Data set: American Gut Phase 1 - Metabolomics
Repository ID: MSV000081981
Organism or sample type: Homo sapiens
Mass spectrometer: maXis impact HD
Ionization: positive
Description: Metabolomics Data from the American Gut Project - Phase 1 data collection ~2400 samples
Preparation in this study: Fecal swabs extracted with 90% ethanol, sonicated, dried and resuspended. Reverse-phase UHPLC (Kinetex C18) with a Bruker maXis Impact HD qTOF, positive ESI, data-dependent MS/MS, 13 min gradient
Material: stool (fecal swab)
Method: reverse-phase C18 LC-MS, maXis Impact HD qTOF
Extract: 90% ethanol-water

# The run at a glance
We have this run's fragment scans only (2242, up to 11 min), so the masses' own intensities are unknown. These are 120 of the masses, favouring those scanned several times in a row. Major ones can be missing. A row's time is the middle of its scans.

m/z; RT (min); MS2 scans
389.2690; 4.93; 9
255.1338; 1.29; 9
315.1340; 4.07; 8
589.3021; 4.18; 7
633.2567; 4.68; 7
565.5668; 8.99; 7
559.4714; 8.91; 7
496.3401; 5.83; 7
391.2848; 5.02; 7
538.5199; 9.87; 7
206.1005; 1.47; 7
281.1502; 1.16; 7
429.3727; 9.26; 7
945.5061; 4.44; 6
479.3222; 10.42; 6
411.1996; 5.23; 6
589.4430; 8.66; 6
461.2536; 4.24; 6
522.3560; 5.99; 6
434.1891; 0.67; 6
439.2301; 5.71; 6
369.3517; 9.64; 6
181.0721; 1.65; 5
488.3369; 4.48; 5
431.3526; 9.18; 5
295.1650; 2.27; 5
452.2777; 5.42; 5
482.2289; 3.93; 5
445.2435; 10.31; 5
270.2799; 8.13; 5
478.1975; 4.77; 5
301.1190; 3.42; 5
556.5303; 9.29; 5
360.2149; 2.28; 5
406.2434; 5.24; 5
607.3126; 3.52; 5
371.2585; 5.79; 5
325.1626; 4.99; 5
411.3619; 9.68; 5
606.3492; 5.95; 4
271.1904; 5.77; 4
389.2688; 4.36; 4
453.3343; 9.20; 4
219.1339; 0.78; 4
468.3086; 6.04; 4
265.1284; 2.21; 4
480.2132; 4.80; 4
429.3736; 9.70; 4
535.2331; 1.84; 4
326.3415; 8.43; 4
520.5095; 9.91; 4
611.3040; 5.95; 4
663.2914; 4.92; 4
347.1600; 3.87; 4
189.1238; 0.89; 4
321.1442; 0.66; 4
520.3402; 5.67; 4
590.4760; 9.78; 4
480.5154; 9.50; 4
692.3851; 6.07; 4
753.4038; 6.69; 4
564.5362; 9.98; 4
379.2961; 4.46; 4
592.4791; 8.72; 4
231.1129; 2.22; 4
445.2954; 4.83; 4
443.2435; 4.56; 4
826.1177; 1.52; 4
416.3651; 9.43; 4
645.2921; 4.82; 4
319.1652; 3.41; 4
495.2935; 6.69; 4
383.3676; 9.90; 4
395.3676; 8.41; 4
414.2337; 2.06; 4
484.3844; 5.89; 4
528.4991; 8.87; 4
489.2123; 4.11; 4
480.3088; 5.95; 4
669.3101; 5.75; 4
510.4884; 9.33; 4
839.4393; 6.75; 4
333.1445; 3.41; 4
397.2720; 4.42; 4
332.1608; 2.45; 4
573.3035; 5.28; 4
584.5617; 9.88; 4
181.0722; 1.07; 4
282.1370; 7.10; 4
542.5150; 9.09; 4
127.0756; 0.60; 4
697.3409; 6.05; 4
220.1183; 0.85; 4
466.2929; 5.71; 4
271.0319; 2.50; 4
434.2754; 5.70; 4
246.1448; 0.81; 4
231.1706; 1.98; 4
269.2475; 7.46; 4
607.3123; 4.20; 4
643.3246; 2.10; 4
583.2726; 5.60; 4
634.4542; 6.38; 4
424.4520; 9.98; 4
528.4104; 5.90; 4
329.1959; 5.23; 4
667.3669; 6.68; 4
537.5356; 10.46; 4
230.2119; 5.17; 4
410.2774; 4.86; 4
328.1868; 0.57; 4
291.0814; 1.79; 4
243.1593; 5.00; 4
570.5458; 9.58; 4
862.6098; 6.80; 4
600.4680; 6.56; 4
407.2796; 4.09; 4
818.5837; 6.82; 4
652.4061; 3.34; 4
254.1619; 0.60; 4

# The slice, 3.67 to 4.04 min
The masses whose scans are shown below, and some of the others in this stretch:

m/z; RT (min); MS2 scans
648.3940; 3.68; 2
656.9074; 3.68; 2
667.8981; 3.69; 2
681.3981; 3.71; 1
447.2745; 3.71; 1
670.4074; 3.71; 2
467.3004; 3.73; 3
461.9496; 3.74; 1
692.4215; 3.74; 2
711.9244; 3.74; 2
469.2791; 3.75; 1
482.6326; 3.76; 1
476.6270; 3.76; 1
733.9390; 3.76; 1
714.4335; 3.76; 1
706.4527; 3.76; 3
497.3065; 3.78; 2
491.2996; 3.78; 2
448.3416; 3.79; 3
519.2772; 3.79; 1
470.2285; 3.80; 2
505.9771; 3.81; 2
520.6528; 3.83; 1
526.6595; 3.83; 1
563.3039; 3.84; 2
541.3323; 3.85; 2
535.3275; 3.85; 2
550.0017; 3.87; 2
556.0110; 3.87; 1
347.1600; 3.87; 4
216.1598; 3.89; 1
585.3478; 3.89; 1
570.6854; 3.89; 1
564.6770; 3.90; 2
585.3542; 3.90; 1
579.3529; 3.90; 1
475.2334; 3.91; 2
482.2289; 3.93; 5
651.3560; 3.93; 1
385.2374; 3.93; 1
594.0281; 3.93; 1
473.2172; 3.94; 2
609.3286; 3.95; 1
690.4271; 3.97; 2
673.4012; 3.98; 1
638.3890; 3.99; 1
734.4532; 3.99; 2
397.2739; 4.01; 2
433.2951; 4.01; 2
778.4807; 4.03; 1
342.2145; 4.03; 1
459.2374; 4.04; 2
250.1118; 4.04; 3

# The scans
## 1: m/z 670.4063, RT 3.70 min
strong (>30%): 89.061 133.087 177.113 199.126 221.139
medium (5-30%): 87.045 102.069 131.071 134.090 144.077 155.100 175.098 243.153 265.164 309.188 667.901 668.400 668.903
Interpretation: By mass alone: 144.077 C5H10N3O2+, 131.071 C6H11O3+, 87.045 C4H7O2+. Formula: undetermined. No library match.

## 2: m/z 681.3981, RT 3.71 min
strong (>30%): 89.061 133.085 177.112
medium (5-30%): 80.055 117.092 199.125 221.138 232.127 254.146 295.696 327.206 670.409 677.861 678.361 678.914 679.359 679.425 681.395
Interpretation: By mass alone: 117.092 C6H13O2+. Formula: undetermined. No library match.

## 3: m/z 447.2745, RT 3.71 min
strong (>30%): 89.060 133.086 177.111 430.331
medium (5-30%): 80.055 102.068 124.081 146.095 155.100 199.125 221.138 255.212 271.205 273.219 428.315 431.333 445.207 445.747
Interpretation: Ion formula probably C26H39O6+. This scan alone may not settle the call.

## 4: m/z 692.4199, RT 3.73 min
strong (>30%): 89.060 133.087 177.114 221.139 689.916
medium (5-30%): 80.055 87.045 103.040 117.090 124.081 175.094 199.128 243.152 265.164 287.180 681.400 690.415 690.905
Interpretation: Ion formula probably C34H62NO13+. This scan alone may not settle the call. Confidence 0.83.
Annotated peaks: 287.180: C22H23+ | 265.164: C12H25O6+ | 221.139: C10H21O5+ | 133.087: C6H13O3+ | 117.090: C6H13O2+ | 103.040: C4H7O3+ | 89.060: C4H9O2+

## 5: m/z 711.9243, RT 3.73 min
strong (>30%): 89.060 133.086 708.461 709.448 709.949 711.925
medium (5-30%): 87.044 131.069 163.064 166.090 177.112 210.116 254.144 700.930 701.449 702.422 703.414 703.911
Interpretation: By mass alone: 133.086 C6H13O3+, 89.060 C4H9O2+, 87.044 C4H7O2+. Formula: undetermined. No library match.

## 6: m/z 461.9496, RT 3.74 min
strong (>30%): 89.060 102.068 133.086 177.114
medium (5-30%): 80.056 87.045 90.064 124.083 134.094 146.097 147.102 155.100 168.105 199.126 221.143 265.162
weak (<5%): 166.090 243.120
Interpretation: By mass alone: 146.097 C10H12N+, 133.086 C6H13O3+, 89.060 C4H9O2+, 87.045 C4H7O2+. Formula: undetermined. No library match.

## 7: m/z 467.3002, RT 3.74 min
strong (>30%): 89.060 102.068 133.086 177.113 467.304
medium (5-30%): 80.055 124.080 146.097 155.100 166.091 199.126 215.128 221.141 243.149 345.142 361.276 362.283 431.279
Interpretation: Ion formula probably C26H43O7+. Confidence 0.80.
Annotated peaks: 467.304: C26H43O7+ precursor | 431.279: C26H39O5+ loss of 2 H2O | 362.283: C23H38O3+• | 215.128: C11H19O4+

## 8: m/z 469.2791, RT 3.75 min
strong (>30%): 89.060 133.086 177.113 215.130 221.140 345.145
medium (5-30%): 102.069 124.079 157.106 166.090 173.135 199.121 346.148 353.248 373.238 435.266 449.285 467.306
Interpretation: Ion formula probably C25H41O8+.

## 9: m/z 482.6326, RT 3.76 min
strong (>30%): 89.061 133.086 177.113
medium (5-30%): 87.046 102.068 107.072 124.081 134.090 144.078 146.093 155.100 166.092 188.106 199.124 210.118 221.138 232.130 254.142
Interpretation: By mass alone: 146.093 C5H12N3O2+, 133.086 C6H13O3+. Formula: undetermined. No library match.

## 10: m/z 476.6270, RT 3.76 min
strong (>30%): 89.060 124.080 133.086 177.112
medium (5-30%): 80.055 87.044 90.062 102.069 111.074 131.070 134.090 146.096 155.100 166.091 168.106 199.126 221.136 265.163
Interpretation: By mass alone: 133.086 C6H13O3+, 89.060 C4H9O2+, 87.044 C4H7O2+. Formula: undetermined. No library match.

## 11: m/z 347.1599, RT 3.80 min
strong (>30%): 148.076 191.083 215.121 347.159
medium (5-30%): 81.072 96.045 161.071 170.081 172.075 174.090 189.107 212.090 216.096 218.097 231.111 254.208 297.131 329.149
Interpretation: Likely formula C18H22N2O5 ([M+H]+, ion C18H23N2O5+). This scan alone may not settle the call. Confidence 0.91.
Annotated peaks: 347.159: C18H23N2O5+ precursor | 329.149: C18H21N2O4+ loss of H2O | 218.097: C16H12N+ | 191.083: C10H11N2O2+ | 170.081: C8H12NO3+ | 161.071: C9H9N2O+ | 148.076: C9H10NO+ | 96.045: C5H6NO+

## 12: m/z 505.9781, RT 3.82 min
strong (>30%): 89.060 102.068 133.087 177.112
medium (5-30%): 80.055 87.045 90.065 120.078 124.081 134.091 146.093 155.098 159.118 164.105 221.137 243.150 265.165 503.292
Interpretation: By mass alone: 159.118 C12H15+, 133.087 C6H13O3+, 89.060 C4H9O2+, 87.045 C4H7O2+. Formula: undetermined. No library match.

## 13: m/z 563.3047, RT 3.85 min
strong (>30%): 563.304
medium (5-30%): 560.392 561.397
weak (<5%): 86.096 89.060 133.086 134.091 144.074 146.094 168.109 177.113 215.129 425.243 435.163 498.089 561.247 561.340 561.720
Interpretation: Ion formula C25H48NaO12+; adduct and structure open. Another ion of the same compound would help confirm this.

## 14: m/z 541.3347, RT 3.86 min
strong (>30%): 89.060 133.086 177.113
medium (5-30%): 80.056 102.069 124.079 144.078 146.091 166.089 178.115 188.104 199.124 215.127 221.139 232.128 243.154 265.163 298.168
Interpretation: By mass alone: 133.086 C6H13O3+, 89.060 C4H9O2+. Formula: undetermined. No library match.

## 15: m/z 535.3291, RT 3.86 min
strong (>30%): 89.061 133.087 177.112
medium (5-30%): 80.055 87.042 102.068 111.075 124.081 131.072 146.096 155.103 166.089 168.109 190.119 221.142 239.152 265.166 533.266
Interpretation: By mass alone: 133.087 C6H13O3+. Formula: undetermined. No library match.

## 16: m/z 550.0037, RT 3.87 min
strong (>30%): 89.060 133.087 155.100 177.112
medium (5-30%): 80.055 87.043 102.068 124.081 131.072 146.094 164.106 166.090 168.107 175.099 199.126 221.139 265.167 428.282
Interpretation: By mass alone: 133.087 C6H13O3+, 89.060 C4H9O2+. Formula: undetermined. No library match.

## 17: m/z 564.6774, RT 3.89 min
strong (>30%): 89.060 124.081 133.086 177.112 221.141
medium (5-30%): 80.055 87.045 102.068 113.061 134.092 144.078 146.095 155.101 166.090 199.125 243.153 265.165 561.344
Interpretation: By mass alone: 133.086 C6H13O3+, 89.060 C4H9O2+. Formula: undetermined. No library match.

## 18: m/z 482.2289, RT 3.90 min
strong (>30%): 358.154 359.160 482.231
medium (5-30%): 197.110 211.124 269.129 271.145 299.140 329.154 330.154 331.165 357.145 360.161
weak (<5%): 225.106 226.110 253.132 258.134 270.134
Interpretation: Likely formula C26H31N3O6 ([M+H]+, ion C26H32N3O6+). Confidence 0.76. Likely class: Tetrapyrroles and derivatives.
Annotated peaks: 482.231: C26H32N3O6+ precursor | 359.160: C19H23N2O5+ | 358.154: C19H22N2O5+• | 357.145: C19H21N2O5+ | 331.165: C18H23N2O4+ | 329.154: C23H21O2+ | 299.140: C17H19N2O3+ | 271.145: C16H19N2O2+ | 269.129: C16H17N2O2+ | 258.134: C12H20NO5+ | 211.124: C14H15N2+

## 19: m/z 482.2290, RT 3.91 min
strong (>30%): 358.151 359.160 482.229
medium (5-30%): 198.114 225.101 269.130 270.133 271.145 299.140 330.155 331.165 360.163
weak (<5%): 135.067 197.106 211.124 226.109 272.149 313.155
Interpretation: Likely formula C26H31N3O6 ([M+H]+, ion C26H32N3O6+). This scan alone may not settle the call. Confidence 0.73.
Annotated peaks: 482.229: C26H32N3O6+ precursor | 359.160: C19H23N2O5+ | 331.165: C18H23N2O4+ | 313.155: C18H21N2O3+ | 299.140: C17H19N2O3+ | 271.145: C16H19N2O2+ | 269.130: C16H17N2O2+ | 211.124: C14H15N2+ | 198.114: C10H16NO3+

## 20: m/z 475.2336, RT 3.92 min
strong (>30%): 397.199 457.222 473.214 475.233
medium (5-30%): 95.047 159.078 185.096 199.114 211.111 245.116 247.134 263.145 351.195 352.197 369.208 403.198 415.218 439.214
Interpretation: Ion formula probably C26H35O8+.

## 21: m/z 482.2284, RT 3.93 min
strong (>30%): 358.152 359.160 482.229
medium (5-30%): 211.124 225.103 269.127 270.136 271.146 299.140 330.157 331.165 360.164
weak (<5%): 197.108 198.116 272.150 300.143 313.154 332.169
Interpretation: Likely formula C26H31N3O6 ([M+H]+, ion C26H32N3O6+). Confidence 0.75. Likely class: Tetrapyrroles and derivatives.
Annotated peaks: 482.229: C26H32N3O6+ precursor | 359.160: C19H23N2O5+ | 358.152: C19H22N2O5+• | 299.140: C17H19N2O3+ | 225.103: C14H13N2O+ | 211.124: C14H15N2+ | 197.108: C13H13N2+

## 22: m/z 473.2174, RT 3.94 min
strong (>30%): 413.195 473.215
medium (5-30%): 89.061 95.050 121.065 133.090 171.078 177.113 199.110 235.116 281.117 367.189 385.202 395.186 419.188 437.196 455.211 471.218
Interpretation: Ion formula probably C26H33O8+.

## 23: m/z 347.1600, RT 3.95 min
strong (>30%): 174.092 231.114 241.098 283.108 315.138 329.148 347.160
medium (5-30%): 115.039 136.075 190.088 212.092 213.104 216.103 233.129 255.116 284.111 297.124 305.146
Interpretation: Likely formula C18H22N2O5 ([M+H]+, ion C18H23N2O5+). Confidence 0.84.
Annotated peaks: 347.160: C18H23N2O5+ precursor | 297.124: C17H17N2O3+ | 283.108: C16H15N2O3+ | 241.098: C14H13N2O2+ | 233.129: C13H17N2O2+ | 231.114: C13H15N2O2+ | 216.103: C13H14NO2+ | 212.092: C10H14NO4+ | 174.092: C11H12NO+ | 136.075: C8H10NO+ | 115.039: C5H7O3+

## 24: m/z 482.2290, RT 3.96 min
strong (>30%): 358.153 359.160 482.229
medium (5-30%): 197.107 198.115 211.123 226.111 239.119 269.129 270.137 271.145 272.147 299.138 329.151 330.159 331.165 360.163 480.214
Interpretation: Likely formula C26H31N3O6 ([M+H]+, ion C26H32N3O6+). Confidence 0.73. Likely class: Tetrapyrroles and derivatives. This scan alone may not settle the call.
Annotated peaks: 482.229: C26H32N3O6+ precursor | 359.160: C19H23N2O5+ | 358.153: C19H22N2O5+• | 330.159: C18H22N2O4+• | 329.151: C18H21N2O4+ | 271.145: C16H19N2O2+ | 269.129: C16H17N2O2+ | 239.119: C15H15N2O+ | 226.111: C14H14N2O+• | 211.123: C14H15N2+ | 197.107: C13H13N2+

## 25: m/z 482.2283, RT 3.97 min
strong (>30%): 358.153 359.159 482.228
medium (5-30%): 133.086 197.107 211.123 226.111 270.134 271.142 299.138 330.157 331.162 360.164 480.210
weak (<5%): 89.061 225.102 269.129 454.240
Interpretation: Likely formula C26H31N3O6 ([M+H]+, ion C26H32N3O6+).

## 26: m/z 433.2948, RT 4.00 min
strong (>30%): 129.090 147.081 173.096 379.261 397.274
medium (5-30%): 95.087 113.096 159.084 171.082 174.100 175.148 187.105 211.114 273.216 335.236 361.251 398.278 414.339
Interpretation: Ion formula C26H41O5+; adduct and structure open. Confidence 0.98.
Annotated peaks: 397.274: C26H37O3+ loss of 2 H2O | 175.148: C13H19+ | 173.096: C12H13O+ | 171.082: C12H11O+ | 147.081: C10H11O+ | 113.096: C7H13O+ | 95.087: C7H11+

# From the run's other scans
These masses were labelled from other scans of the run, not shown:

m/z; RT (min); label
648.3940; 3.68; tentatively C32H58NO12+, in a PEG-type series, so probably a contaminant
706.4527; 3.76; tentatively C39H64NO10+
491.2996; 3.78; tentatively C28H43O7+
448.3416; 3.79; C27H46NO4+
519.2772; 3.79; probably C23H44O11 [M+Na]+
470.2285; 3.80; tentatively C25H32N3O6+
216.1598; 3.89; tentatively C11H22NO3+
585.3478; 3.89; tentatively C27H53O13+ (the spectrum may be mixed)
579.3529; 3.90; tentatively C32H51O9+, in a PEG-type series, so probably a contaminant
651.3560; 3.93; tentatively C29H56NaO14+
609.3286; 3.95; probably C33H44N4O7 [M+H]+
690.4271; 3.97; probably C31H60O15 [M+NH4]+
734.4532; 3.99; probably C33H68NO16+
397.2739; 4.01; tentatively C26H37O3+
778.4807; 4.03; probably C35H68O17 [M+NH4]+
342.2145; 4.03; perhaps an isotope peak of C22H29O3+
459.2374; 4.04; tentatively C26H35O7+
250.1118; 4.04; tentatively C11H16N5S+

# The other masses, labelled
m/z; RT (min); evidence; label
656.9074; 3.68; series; likely an ethoxylated polymer, one of a series with steps of C2H4O
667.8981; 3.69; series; likely an ethoxylated polymer, one of a series with steps of C2H4O
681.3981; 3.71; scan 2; unknown
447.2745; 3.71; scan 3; tentatively C26H39O6+
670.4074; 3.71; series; likely an ethoxylated polymer, one of a series with steps of C2H4O
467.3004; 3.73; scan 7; tentatively C26H43O7+
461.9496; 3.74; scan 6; unknown
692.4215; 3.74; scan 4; tentatively C34H62NO13+, in a PEG-type series, so probably a contaminant
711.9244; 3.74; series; likely an ethoxylated polymer, one of a series with steps of C2H4O
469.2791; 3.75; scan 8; tentatively C25H41O8+
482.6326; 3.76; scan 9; unknown
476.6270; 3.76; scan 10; unknown
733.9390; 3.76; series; likely an ethoxylated polymer, one of a series with steps of C2H4O
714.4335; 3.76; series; likely an ethoxylated polymer, one of a series with steps of C2H4O
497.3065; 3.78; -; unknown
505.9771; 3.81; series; likely an ethoxylated polymer, one of a series with steps of C2H4O
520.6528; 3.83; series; likely an ethoxylated polymer, one of a series with steps of C2H4O
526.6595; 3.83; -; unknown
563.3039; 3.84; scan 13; probably C25H48NaO12+
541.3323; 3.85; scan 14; unknown
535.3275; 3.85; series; likely an ethoxylated polymer, one of a series with steps of C2H4O
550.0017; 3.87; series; likely an ethoxylated polymer, one of a series with steps of C2H4O
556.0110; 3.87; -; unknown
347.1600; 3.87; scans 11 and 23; probably C18H22N2O5 [M+H]+
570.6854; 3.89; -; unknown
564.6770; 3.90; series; likely an ethoxylated polymer, one of a series with steps of C2H4O
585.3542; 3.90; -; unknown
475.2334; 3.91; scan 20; tentatively C26H35O8+
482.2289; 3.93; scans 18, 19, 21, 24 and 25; probably C26H31N3O6 [M+H]+
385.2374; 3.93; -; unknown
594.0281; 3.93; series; likely an ethoxylated polymer, one of a series with steps of C2H4O
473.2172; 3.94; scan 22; tentatively C26H33O8+
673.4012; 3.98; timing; probably [M+H]+ of the molecule that gives 690.4271 (C31H60O15)
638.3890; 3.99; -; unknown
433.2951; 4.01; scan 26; C26H41O5+

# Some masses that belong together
- At 3.97 min, 2 masses probably come from one molecule, C31H60O15: 690.4271 [M+NH4]+ and 673.4012 [M+H]+.